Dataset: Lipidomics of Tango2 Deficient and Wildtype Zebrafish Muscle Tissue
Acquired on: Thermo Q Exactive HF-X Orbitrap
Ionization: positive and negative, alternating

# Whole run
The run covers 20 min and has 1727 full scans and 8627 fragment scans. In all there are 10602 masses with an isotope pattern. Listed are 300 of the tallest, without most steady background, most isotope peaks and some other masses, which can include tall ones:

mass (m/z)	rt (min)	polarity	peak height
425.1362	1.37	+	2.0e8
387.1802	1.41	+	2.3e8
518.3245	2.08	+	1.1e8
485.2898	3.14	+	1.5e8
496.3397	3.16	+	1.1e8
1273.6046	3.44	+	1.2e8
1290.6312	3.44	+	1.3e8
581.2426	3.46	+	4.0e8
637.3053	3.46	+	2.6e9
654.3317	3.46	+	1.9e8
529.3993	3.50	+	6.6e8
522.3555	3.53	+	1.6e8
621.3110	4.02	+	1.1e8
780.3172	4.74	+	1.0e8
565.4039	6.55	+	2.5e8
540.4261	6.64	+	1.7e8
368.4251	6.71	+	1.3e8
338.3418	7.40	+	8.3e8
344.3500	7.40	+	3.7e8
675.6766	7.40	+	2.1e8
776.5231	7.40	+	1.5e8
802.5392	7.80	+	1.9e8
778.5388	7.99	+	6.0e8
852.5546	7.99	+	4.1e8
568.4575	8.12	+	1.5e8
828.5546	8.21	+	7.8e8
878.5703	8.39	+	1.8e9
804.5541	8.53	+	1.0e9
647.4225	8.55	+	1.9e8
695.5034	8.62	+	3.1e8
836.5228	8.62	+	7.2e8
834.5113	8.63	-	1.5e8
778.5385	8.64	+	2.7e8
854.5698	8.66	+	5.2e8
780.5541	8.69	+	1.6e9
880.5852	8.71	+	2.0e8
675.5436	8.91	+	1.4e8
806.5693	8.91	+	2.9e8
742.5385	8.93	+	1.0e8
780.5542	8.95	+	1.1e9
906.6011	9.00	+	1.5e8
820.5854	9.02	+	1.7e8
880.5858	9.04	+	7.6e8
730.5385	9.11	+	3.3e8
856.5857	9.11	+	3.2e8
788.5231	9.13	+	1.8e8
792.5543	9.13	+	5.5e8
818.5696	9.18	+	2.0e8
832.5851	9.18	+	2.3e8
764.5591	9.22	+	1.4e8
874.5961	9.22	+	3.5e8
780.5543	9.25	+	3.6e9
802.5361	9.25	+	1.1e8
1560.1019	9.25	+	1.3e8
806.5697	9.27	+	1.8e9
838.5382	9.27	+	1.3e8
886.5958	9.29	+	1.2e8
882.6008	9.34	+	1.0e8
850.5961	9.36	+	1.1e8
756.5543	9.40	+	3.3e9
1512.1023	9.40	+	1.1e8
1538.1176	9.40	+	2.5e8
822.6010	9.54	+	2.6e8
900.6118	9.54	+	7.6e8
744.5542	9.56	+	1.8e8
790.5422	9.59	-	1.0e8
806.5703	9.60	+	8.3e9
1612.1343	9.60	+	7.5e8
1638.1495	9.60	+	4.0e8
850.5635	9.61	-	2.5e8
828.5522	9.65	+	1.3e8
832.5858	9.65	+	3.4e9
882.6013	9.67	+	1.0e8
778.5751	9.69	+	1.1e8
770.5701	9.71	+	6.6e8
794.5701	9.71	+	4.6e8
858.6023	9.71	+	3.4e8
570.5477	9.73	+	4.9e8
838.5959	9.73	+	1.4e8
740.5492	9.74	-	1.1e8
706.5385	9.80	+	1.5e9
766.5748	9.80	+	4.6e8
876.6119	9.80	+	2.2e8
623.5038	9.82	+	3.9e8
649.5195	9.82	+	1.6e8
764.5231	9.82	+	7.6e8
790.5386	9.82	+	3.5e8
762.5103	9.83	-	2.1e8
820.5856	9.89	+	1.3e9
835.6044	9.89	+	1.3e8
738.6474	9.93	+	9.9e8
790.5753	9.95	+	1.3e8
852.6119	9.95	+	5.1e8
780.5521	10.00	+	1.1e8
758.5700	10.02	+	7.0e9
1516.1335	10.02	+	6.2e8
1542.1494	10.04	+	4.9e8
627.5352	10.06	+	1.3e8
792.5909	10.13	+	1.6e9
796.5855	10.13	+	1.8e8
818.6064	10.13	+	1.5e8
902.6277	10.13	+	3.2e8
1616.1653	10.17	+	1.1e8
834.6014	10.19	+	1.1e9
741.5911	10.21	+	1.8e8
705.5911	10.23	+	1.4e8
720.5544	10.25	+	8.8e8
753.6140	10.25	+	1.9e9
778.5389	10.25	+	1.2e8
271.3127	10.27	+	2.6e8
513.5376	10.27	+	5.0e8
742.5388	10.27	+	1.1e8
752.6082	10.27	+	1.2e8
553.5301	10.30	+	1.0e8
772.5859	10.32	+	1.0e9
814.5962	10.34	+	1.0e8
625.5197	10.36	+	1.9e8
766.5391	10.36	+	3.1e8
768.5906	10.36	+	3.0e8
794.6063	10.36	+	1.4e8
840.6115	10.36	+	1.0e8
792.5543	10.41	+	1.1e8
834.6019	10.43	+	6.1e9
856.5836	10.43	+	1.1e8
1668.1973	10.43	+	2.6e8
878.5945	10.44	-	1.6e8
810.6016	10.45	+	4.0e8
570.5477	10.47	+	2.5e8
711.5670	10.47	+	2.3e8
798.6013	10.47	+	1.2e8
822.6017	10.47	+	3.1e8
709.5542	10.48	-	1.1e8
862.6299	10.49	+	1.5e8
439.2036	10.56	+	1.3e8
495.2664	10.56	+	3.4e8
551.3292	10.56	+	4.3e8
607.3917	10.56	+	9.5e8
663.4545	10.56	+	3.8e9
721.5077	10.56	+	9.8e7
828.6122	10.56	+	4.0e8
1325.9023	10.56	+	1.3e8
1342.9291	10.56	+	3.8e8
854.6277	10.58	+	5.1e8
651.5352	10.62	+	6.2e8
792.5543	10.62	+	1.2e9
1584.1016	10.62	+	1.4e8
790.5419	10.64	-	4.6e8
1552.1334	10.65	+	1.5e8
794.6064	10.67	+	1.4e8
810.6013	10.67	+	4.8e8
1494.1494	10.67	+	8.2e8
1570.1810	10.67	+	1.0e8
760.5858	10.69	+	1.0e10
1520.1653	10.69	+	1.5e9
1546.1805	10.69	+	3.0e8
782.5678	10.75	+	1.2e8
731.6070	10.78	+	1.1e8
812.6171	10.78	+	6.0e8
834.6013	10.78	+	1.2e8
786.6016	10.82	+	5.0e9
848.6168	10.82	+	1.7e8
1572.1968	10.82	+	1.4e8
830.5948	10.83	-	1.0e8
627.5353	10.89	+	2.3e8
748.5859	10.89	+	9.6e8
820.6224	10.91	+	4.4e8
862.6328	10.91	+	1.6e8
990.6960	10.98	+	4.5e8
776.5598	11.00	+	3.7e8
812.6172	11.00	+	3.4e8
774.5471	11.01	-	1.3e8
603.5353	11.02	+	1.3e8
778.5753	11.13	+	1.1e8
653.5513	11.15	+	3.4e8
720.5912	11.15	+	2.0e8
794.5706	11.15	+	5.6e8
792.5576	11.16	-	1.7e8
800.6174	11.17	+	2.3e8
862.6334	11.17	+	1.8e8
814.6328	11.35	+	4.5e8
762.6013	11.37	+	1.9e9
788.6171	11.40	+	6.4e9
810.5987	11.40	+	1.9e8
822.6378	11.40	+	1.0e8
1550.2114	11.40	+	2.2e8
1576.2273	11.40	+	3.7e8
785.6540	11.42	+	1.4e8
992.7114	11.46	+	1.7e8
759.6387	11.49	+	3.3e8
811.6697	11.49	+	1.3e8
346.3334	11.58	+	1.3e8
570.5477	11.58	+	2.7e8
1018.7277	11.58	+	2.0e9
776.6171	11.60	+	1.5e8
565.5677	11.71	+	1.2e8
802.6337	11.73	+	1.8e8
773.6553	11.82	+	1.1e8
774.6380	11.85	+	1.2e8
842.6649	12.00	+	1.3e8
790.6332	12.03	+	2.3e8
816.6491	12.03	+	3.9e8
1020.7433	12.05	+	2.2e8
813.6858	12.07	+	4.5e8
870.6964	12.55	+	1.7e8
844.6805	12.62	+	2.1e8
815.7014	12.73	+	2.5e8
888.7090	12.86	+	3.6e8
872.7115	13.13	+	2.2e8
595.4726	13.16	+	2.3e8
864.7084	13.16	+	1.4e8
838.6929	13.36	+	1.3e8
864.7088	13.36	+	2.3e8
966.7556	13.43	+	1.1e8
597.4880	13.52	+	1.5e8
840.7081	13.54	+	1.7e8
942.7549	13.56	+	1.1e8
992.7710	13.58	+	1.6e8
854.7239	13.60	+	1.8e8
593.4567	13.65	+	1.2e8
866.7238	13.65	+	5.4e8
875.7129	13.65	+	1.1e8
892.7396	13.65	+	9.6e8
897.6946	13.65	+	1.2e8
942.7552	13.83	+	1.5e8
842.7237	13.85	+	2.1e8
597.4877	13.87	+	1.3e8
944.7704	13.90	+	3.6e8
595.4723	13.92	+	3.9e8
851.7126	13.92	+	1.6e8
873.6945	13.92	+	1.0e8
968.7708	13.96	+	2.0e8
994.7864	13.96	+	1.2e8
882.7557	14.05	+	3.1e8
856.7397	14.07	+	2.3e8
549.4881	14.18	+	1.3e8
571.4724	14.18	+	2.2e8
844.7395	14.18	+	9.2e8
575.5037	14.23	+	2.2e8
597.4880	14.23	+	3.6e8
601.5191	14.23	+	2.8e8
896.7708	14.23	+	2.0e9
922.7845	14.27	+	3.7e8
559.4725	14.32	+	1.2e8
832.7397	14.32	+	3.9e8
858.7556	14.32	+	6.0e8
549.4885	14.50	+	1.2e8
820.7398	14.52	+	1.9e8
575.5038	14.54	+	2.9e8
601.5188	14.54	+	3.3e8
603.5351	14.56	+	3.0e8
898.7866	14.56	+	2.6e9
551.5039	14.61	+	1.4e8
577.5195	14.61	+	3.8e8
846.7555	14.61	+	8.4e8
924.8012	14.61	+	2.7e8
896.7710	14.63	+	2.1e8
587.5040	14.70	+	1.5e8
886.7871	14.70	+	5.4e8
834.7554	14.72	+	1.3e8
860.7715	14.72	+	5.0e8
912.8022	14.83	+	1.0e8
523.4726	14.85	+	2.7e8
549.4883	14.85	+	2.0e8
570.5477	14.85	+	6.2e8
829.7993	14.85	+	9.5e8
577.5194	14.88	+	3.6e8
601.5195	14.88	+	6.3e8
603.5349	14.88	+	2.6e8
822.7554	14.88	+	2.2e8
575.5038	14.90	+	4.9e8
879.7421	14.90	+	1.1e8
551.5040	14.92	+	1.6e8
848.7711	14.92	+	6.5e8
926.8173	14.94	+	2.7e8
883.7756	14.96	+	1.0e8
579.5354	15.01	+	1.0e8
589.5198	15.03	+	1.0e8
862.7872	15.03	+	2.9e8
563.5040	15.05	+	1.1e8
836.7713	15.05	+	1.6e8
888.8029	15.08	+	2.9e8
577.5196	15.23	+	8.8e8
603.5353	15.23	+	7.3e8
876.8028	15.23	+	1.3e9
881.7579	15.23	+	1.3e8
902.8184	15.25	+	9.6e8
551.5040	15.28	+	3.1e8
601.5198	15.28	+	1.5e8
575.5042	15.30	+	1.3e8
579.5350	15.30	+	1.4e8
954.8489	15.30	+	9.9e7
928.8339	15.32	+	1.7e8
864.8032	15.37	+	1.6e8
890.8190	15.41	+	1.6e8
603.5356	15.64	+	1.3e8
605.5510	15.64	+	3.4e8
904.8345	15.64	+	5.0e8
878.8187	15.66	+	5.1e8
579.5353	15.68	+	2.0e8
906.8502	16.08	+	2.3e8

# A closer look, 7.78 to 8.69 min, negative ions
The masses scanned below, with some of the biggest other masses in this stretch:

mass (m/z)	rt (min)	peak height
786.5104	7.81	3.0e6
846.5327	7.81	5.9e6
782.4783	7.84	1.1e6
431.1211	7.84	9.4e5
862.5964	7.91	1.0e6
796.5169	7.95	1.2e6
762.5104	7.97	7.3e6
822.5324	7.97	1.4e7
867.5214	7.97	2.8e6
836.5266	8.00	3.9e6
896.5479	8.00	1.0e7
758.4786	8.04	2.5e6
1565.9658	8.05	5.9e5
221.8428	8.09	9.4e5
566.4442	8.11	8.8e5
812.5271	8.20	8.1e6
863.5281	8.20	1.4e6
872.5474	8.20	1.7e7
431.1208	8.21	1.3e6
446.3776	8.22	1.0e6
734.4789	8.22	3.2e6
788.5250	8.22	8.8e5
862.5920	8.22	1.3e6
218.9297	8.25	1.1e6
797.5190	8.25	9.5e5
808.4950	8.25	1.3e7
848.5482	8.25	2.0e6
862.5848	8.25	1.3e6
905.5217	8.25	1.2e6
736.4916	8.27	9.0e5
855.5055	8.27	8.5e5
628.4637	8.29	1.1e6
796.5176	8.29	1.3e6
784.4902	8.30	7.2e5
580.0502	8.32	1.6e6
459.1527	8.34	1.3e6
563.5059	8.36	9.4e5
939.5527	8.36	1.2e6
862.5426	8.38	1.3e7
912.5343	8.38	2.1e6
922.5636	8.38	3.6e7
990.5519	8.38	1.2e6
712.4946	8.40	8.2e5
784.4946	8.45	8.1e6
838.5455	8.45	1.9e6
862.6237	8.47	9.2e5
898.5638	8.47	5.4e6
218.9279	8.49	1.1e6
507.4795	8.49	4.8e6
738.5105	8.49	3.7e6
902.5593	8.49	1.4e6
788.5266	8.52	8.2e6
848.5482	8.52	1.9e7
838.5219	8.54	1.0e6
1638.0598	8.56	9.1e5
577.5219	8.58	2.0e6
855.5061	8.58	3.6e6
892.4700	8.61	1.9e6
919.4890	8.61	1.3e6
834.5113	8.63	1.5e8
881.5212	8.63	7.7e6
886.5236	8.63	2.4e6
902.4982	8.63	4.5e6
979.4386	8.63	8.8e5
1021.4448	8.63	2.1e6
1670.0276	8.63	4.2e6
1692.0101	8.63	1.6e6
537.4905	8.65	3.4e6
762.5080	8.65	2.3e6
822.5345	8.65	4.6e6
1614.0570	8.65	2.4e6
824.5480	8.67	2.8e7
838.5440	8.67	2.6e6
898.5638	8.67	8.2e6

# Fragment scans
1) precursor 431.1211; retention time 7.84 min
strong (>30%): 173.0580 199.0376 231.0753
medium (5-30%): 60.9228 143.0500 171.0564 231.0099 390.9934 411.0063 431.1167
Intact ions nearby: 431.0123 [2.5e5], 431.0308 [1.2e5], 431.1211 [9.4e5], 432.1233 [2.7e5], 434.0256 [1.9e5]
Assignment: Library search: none. Formula candidates: C19H19N4O8- 0.40.

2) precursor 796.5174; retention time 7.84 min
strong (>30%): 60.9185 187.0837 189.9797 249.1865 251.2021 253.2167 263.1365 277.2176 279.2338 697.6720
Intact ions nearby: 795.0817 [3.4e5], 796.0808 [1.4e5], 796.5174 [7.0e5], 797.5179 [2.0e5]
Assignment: Best ion formula, uncertain: C43H75NO10P-.

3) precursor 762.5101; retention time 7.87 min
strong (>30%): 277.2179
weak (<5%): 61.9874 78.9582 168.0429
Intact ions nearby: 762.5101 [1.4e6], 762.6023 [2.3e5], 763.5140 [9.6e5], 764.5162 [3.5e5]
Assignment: Likely formula C43H74NO8P ([M-H]-, ion C43H73NO8P-).
Peak assignments:
- m/z 277.2179 C18H29O2-
- m/z 168.0429 C4H11NO4P-
Ranked candidates for C43H74NO8P [M-H]-:
- CCC=CCC=CCC=CCCCCCCCC(=O)OCC(COP(=O)(O)OCCN(C)C)OC(=O)CCCCC=CCC=CCC=CCCCCC: 0.11
- none of these: 0.89

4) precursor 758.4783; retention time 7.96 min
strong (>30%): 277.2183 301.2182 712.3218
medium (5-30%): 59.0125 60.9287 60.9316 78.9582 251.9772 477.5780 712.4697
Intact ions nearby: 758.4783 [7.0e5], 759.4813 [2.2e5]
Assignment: Tentatively the lipid PE 38:8 (C43H70NO8P, [M-H]-).
Peak assignments:
- m/z 301.2182 C20H29O2-
- m/z 277.2183 C18H29O2-

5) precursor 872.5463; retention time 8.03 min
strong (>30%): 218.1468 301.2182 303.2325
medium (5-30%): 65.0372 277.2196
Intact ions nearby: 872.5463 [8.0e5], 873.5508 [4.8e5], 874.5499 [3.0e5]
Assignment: Best ion formula, uncertain: C49H79NO10P-. Some main peaks are unassigned, so the spectrum may be mixed.

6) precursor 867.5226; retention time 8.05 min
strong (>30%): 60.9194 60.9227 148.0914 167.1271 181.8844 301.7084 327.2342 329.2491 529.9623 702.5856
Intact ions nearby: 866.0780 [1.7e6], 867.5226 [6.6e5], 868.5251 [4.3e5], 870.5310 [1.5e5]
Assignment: Best ion formula, uncertain: C50H76O10P-. This scan alone may not settle the call. Some main peaks are unassigned, so the spectrum may be mixed.

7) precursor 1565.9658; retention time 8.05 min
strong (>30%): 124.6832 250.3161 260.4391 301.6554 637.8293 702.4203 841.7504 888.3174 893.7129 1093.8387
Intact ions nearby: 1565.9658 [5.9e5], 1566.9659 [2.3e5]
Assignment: Best ion formula, uncertain: C90H139N2O16P2-. This ion alone may not settle the call. Some main peaks are unassigned, so the spectrum may be mixed.

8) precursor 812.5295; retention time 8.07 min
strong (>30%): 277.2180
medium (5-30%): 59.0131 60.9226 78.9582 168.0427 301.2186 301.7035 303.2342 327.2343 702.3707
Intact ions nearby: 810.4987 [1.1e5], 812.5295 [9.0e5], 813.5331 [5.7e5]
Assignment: Best ion formula, uncertain: C47H75NO8P-. This ion alone may not settle the call.
Peak assignments:
- m/z 327.2343 C22H31O2-
- m/z 303.2342 C20H31O2-
- m/z 301.2186 C20H29O2-
- m/z 277.2180 C18H29O2-
- m/z 59.0131 C2H3O2-

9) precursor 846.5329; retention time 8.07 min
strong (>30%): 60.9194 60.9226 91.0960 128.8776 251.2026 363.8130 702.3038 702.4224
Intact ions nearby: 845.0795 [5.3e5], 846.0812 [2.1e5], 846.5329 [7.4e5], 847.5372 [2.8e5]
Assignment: Best ion formula, uncertain: C47H77NO10P-. This scan alone may not settle the call. Some main peaks are unassigned, so the spectrum may be mixed.

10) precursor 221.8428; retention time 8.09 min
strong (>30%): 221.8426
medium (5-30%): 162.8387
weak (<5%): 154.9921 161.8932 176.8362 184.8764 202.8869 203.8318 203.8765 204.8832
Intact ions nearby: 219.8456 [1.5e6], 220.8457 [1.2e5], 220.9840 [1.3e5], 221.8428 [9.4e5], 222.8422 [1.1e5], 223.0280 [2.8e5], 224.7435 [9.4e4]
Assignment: Likely inorganic or metal-containing ion.

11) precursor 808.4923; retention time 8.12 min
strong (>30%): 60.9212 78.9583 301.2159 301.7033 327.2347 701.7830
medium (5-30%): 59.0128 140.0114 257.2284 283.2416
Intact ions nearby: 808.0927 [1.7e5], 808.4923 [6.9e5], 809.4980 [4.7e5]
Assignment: Composition C47H71NO8P-; not identified further. This scan alone may not settle the call.

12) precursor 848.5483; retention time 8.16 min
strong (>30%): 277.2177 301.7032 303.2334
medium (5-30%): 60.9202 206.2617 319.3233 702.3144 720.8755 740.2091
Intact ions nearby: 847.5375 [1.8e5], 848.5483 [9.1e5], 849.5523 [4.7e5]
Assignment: Likely the lipid PC 38:7 (C46H78NO8P, [M+HCOO]-).
Peak assignments:
- m/z 303.2334 C20H31O2-
- m/z 277.2177 C18H29O2-

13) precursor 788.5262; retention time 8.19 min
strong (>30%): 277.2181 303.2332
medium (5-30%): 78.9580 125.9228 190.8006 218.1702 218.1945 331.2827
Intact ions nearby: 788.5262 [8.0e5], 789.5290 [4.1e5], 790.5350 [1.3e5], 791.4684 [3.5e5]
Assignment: Best ion formula, uncertain: C45H75NO8P-. This ion alone may not settle the call.
Peak assignments:
- m/z 303.2332 C20H31O2-
- m/z 277.2181 C18H29O2-

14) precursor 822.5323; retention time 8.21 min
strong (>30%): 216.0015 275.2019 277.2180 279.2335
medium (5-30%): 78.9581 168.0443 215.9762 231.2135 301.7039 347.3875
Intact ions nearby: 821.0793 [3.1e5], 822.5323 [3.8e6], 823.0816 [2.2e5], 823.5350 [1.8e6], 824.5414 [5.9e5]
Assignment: Likely formula C44H76NO8P ([M+HCOO]-, ion C45H77NO10P-). Class: Glycerophospholipids.
Peak assignments:
- m/z 279.2335 C18H31O2-
- m/z 277.2180 C18H29O2-
- m/z 275.2019 C18H27O2-
- m/z 231.2135 C17H27-
- m/z 168.0443 C4H11NO4P-

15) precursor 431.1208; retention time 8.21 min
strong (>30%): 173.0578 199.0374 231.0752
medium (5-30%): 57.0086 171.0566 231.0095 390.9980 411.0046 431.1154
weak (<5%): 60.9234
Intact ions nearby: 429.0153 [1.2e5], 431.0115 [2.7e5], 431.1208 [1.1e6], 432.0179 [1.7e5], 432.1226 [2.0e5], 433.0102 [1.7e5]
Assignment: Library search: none. Formula candidates: C19H19N4O8- 0.35.

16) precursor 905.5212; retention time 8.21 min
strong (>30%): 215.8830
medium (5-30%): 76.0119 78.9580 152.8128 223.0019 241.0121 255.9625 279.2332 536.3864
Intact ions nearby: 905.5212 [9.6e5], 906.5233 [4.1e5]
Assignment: Best ion formula, uncertain: C49H78O13P-. Some main peaks are unassigned, so the spectrum may be mixed.

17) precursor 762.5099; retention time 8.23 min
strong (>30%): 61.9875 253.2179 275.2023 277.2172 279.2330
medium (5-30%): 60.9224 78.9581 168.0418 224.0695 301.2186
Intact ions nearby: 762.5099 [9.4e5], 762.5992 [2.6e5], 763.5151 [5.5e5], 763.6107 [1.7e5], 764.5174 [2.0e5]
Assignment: Best ion formula, uncertain: C43H73NO8P-. This scan alone may not settle the call.
Peak assignments:
- m/z 301.2186 C20H29O2-
- m/z 279.2330 C18H31O2-
- m/z 277.2172 C18H29O2-
- m/z 275.2023 C18H27O2-
- m/z 253.2179 C16H29O2-
- m/z 224.0695 C7H15NO5P-

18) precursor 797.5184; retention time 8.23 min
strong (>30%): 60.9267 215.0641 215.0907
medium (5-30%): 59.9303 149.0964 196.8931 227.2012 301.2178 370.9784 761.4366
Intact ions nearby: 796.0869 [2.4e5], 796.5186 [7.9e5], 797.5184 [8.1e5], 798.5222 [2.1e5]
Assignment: Best ion formula, uncertain: C43H75NO10P-. What was isolated is the M+1 isotope of that ion.

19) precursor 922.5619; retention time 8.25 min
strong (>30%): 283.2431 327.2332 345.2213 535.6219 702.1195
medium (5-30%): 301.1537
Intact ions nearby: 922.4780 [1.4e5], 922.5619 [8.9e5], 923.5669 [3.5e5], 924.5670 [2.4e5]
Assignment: Likely the lipid PC 44:12 (C52H80NO8P, [M+HCOO]-).
Peak assignments:
- m/z 345.2213 C18H34O4P-
- m/z 301.1537 C14H23NO6-•
- m/z 283.2431 C21H31-

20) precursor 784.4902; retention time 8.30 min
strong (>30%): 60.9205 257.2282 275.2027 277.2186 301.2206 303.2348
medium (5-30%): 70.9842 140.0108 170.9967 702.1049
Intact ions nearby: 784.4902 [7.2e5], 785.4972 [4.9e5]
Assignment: Best ion formula, uncertain: C45H71NO8P-. Some main peaks are unassigned, so the spectrum may be mixed.

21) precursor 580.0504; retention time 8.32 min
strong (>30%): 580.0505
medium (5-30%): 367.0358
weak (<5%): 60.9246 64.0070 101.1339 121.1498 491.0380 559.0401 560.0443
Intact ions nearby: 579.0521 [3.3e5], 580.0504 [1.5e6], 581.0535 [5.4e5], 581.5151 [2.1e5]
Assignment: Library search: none. Formula: undetermined. Precursor loses HF to 560.0443. Low-mass fragments fit 101.1339 C7H17-.

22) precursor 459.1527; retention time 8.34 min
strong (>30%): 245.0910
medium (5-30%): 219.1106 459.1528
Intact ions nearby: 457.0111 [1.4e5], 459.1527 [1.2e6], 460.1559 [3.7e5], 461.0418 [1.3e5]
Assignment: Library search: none. Formula candidates: C21H23N4O8- 0.45.

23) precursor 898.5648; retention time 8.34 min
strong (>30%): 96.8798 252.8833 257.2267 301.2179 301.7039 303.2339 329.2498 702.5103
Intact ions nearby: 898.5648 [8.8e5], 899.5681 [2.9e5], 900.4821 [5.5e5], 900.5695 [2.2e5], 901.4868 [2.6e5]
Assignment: Best ion formula, uncertain: C51H81NO10P-. This ion alone may not settle the call.
Peak assignments:
- m/z 329.2498 C22H33O2-
- m/z 303.2339 C20H31O2-
- m/z 301.2179 C20H29O2-

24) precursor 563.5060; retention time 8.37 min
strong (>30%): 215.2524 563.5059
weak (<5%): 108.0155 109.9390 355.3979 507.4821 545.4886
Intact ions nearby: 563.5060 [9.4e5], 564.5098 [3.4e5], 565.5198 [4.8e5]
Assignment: Best ion formula, uncertain: C36H67O4-.

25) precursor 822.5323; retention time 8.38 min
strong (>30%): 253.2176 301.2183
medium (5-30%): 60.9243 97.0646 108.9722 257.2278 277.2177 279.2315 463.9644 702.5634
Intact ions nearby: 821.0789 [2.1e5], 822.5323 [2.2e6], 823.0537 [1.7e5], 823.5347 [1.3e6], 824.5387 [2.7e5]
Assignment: Likely formula C44H76NO8P ([M+HCOO]-, ion C45H77NO10P-). Class: Glycerophospholipids. This scan alone may not settle the call.
Peak assignments:
- m/z 301.2183 C20H29O2-
- m/z 277.2177 C18H29O2-
- m/z 257.2278 C19H29-
- m/z 253.2176 C16H29O2-

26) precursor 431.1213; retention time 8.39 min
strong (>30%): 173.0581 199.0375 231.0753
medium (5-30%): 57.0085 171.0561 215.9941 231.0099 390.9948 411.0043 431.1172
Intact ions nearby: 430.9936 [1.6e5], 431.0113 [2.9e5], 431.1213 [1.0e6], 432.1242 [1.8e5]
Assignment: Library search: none. Formula candidates: C19H19N4O8- 0.44.

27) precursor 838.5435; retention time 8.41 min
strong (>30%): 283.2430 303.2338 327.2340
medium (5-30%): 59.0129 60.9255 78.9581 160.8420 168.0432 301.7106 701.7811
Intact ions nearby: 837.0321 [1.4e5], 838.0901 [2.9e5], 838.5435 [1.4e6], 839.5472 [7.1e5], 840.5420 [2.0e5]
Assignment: Likely formula C49H78NO8P ([M-H]-, ion C49H77NO8P-).
Peak assignments:
- m/z 327.2340 C22H31O2-
- m/z 303.2338 C20H31O2-
- m/z 283.2430 C21H31-
- m/z 168.0432 C4H11NO4P-
Ranked candidates for C49H78NO8P [M-H]-:
- CCC=CCC=CCC=CCC=CCC=CCC=CCCC(=O)OC(COC(=O)CCCCCCC=CCC=CCC=CCC=CCC)COP(=O)(O)OCCN(C)C: 0.20
- CCC=CCC=CCC=CCC=CCC=CCC=CCCC(=O)OCC(COP(=O)(O)OCCN(C)C)OC(=O)CCCCCCC=CCC=CCC=CCC=CCC: 0.18
- none of these: 0.62

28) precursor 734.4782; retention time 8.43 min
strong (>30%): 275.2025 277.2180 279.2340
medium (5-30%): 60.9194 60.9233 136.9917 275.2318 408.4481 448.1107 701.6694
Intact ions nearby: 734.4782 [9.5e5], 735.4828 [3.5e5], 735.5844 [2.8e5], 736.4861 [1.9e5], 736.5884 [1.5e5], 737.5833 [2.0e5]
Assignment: Likely formula C41H70NO8P ([M-H]-, ion C41H69NO8P-). This scan alone may not settle the call.
Peak assignments:
- m/z 279.2340 C18H31O2-
- m/z 277.2180 C18H29O2-
- m/z 275.2025 C18H27O2-

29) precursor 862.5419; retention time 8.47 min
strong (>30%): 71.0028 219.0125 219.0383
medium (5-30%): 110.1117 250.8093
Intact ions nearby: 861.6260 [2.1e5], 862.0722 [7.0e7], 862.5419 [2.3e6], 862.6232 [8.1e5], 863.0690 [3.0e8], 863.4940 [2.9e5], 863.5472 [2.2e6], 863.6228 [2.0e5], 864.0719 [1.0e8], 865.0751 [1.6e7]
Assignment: Best ion formula, uncertain: C51H77NO8P-. This ion alone may not settle the call. The spectrum may be mixed.

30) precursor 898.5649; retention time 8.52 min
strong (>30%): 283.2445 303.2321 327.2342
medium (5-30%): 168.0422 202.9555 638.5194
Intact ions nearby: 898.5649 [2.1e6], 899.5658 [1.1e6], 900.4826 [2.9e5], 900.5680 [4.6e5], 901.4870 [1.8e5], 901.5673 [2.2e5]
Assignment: Composition C51H81NO10P-; not identified further.
Peak assignments:
- m/z 638.5194 C41H68NO4-
- m/z 327.2342 C22H31O2-
- m/z 283.2445 C21H31-

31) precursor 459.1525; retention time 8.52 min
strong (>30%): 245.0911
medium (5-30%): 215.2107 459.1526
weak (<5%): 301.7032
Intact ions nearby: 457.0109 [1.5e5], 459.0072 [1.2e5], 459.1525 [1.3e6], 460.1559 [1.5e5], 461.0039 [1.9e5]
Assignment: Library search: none. Formula candidates: C21H23N4O8- 0.35.

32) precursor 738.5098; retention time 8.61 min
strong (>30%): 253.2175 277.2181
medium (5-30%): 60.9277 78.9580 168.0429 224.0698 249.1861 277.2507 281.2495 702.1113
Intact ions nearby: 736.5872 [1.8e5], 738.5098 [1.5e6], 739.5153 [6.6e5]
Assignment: Likely formula C41H74NO8P ([M-H]-, ion C41H73NO8P-).
Peak assignments:
- m/z 281.2495 C18H33O2-
- m/z 277.2181 C18H29O2-
- m/z 253.2175 C16H29O2-
- m/z 249.1861 C16H25O2-
- m/z 224.0698 C7H15NO5P-
- m/z 168.0429 C4H11NO4P-
Ranked candidates for C41H74NO8P [M-H]-:
- CCC=CCC=CCC=CCCCCCCCC(=O)OC(COC(=O)CCCCCCCC=CCCCCCC)COP(=O)(O)OCCN(C)C: 0.23
- CCC=CCC=CCC=CCCCCCCCC(=O)OCC(COP(=O)(O)OCCN(C)C)OC(=O)CCCCCCCC=CCCCCCC: 0.16
- none of these: 0.61

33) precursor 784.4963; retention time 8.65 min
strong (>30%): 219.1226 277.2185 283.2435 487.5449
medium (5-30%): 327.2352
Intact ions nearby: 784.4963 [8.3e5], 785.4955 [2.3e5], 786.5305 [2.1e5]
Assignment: Best ion formula, uncertain: C45H71NO8P-. This scan alone may not settle the call.

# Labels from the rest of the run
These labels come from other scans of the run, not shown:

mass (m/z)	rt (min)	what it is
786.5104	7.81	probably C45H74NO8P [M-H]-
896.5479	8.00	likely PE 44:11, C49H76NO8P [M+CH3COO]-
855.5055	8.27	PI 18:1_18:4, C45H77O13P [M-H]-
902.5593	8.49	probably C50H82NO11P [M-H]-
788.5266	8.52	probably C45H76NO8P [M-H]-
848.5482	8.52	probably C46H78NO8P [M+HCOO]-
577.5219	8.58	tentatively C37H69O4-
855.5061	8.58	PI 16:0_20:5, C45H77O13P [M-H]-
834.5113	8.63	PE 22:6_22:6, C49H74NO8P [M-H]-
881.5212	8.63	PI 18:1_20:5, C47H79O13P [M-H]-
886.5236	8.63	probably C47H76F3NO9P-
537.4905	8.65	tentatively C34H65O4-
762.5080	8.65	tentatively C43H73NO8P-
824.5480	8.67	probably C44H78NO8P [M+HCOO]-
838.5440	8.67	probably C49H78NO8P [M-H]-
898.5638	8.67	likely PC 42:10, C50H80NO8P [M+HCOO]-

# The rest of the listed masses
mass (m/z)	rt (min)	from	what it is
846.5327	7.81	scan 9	tentatively C47H77NO10P- (the spectrum may be mixed)
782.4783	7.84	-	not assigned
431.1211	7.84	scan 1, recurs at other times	not assigned (perhaps background, or a peak's tail)
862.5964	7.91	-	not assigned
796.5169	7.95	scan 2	tentatively C43H75NO10P-
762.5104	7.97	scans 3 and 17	probably C43H74NO8P [M-H]-
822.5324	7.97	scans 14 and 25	probably C44H76NO8P [M+HCOO]-
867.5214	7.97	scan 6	tentatively C50H76O10P- (the spectrum may be mixed)
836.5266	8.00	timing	probably [M-H]- of the molecule that gives 896.5479 (likely PE 44:11)
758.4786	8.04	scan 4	tentatively PE 38:8, C43H70NO8P [M-H]-
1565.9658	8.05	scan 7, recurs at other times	tentatively C90H139N2O16P2- (the spectrum may be mixed) (perhaps background, or a peak's tail)
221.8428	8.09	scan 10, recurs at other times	probably an inorganic or metal-containing ion (perhaps background, or a peak's tail)
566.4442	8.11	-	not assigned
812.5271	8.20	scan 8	tentatively C47H75NO8P-
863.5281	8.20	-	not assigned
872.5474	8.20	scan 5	tentatively C49H79NO10P- (the spectrum may be mixed)
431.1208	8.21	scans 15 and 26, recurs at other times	not assigned (perhaps background, or a peak's tail)
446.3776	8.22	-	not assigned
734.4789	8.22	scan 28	probably C41H70NO8P [M-H]-
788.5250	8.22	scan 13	tentatively C45H75NO8P-
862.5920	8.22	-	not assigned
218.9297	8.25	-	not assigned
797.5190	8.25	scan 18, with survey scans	probably an isotope peak of 796.5176
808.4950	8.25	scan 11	probably C47H71NO8P-
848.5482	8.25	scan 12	likely PC 38:7, C46H78NO8P [M+HCOO]-
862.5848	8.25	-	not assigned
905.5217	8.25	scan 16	tentatively C49H78O13P- (the spectrum may be mixed)
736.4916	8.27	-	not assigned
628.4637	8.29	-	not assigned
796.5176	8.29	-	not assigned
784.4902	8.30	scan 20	tentatively C45H71NO8P- (the spectrum may be mixed)
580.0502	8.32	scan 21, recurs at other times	not assigned (perhaps background, or a peak's tail)
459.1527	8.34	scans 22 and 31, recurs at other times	not assigned (perhaps background, or a peak's tail)
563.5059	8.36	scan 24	tentatively C36H67O4-
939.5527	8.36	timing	probably [M+NO3]- of the molecule that gives 922.5636 (likely PC 44:12)
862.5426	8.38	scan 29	tentatively C51H77NO8P- (the spectrum may be mixed)
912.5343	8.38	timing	probably [M+Cl]- of the molecule that gives 922.5636 (likely PC 44:12)
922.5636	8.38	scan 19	likely PC 44:12, C52H80NO8P [M+HCOO]-
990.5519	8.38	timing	probably [M+HCOO+HCOONa]- of the molecule that gives 922.5636 (likely PC 44:12)
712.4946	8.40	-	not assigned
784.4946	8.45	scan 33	tentatively C45H71NO8P-
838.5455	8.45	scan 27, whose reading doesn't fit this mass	not assigned
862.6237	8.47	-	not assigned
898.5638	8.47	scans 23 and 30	tentatively C51H81NO10P-
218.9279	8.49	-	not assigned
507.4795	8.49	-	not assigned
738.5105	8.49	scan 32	probably C41H74NO8P [M-H]-
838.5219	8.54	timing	probably [M+Cl]- of the molecule that gives 848.5482 (C46H78NO8P)
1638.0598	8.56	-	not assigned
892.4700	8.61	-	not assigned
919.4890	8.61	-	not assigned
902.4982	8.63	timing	probably [M-H+HCOONa]- of the molecule that gives 834.5113 (PE 22:6_22:6)
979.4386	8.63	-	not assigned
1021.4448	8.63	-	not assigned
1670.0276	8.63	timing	probably [2M-H]- of the molecule that gives 834.5113 (PE 22:6_22:6)
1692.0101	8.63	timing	probably [2M+Na-2H]- of the molecule that gives 834.5113 (PE 22:6_22:6)
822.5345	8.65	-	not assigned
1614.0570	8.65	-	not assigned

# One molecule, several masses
- At 8.00 min, 2 masses probably come from one molecule, likely PE 44:11 (C49H76NO8P): 896.5479 [M+CH3COO]- and 836.5266 [M-H]-.
- At 8.38 min, 4 masses probably come from one molecule, likely PC 44:12 (C52H80NO8P): 922.5636 [M+HCOO]-, 912.5343 [M+Cl]-, 939.5527 [M+NO3]- and 990.5519 [M+HCOO+HCOONa]-.
- At 8.52 min, 2 masses probably come from one molecule, C46H78NO8P: 848.5482 [M+HCOO]- and 838.5219 [M+Cl]-.
- At 8.63 min, 4 masses probably come from one molecule, PE 22:6_22:6 (C49H74NO8P): 834.5113 [M-H]-, 902.4982 [M-H+HCOONa]-, 1670.0276 [2M-H]- and 1692.0101 [2M+Na-2H]-.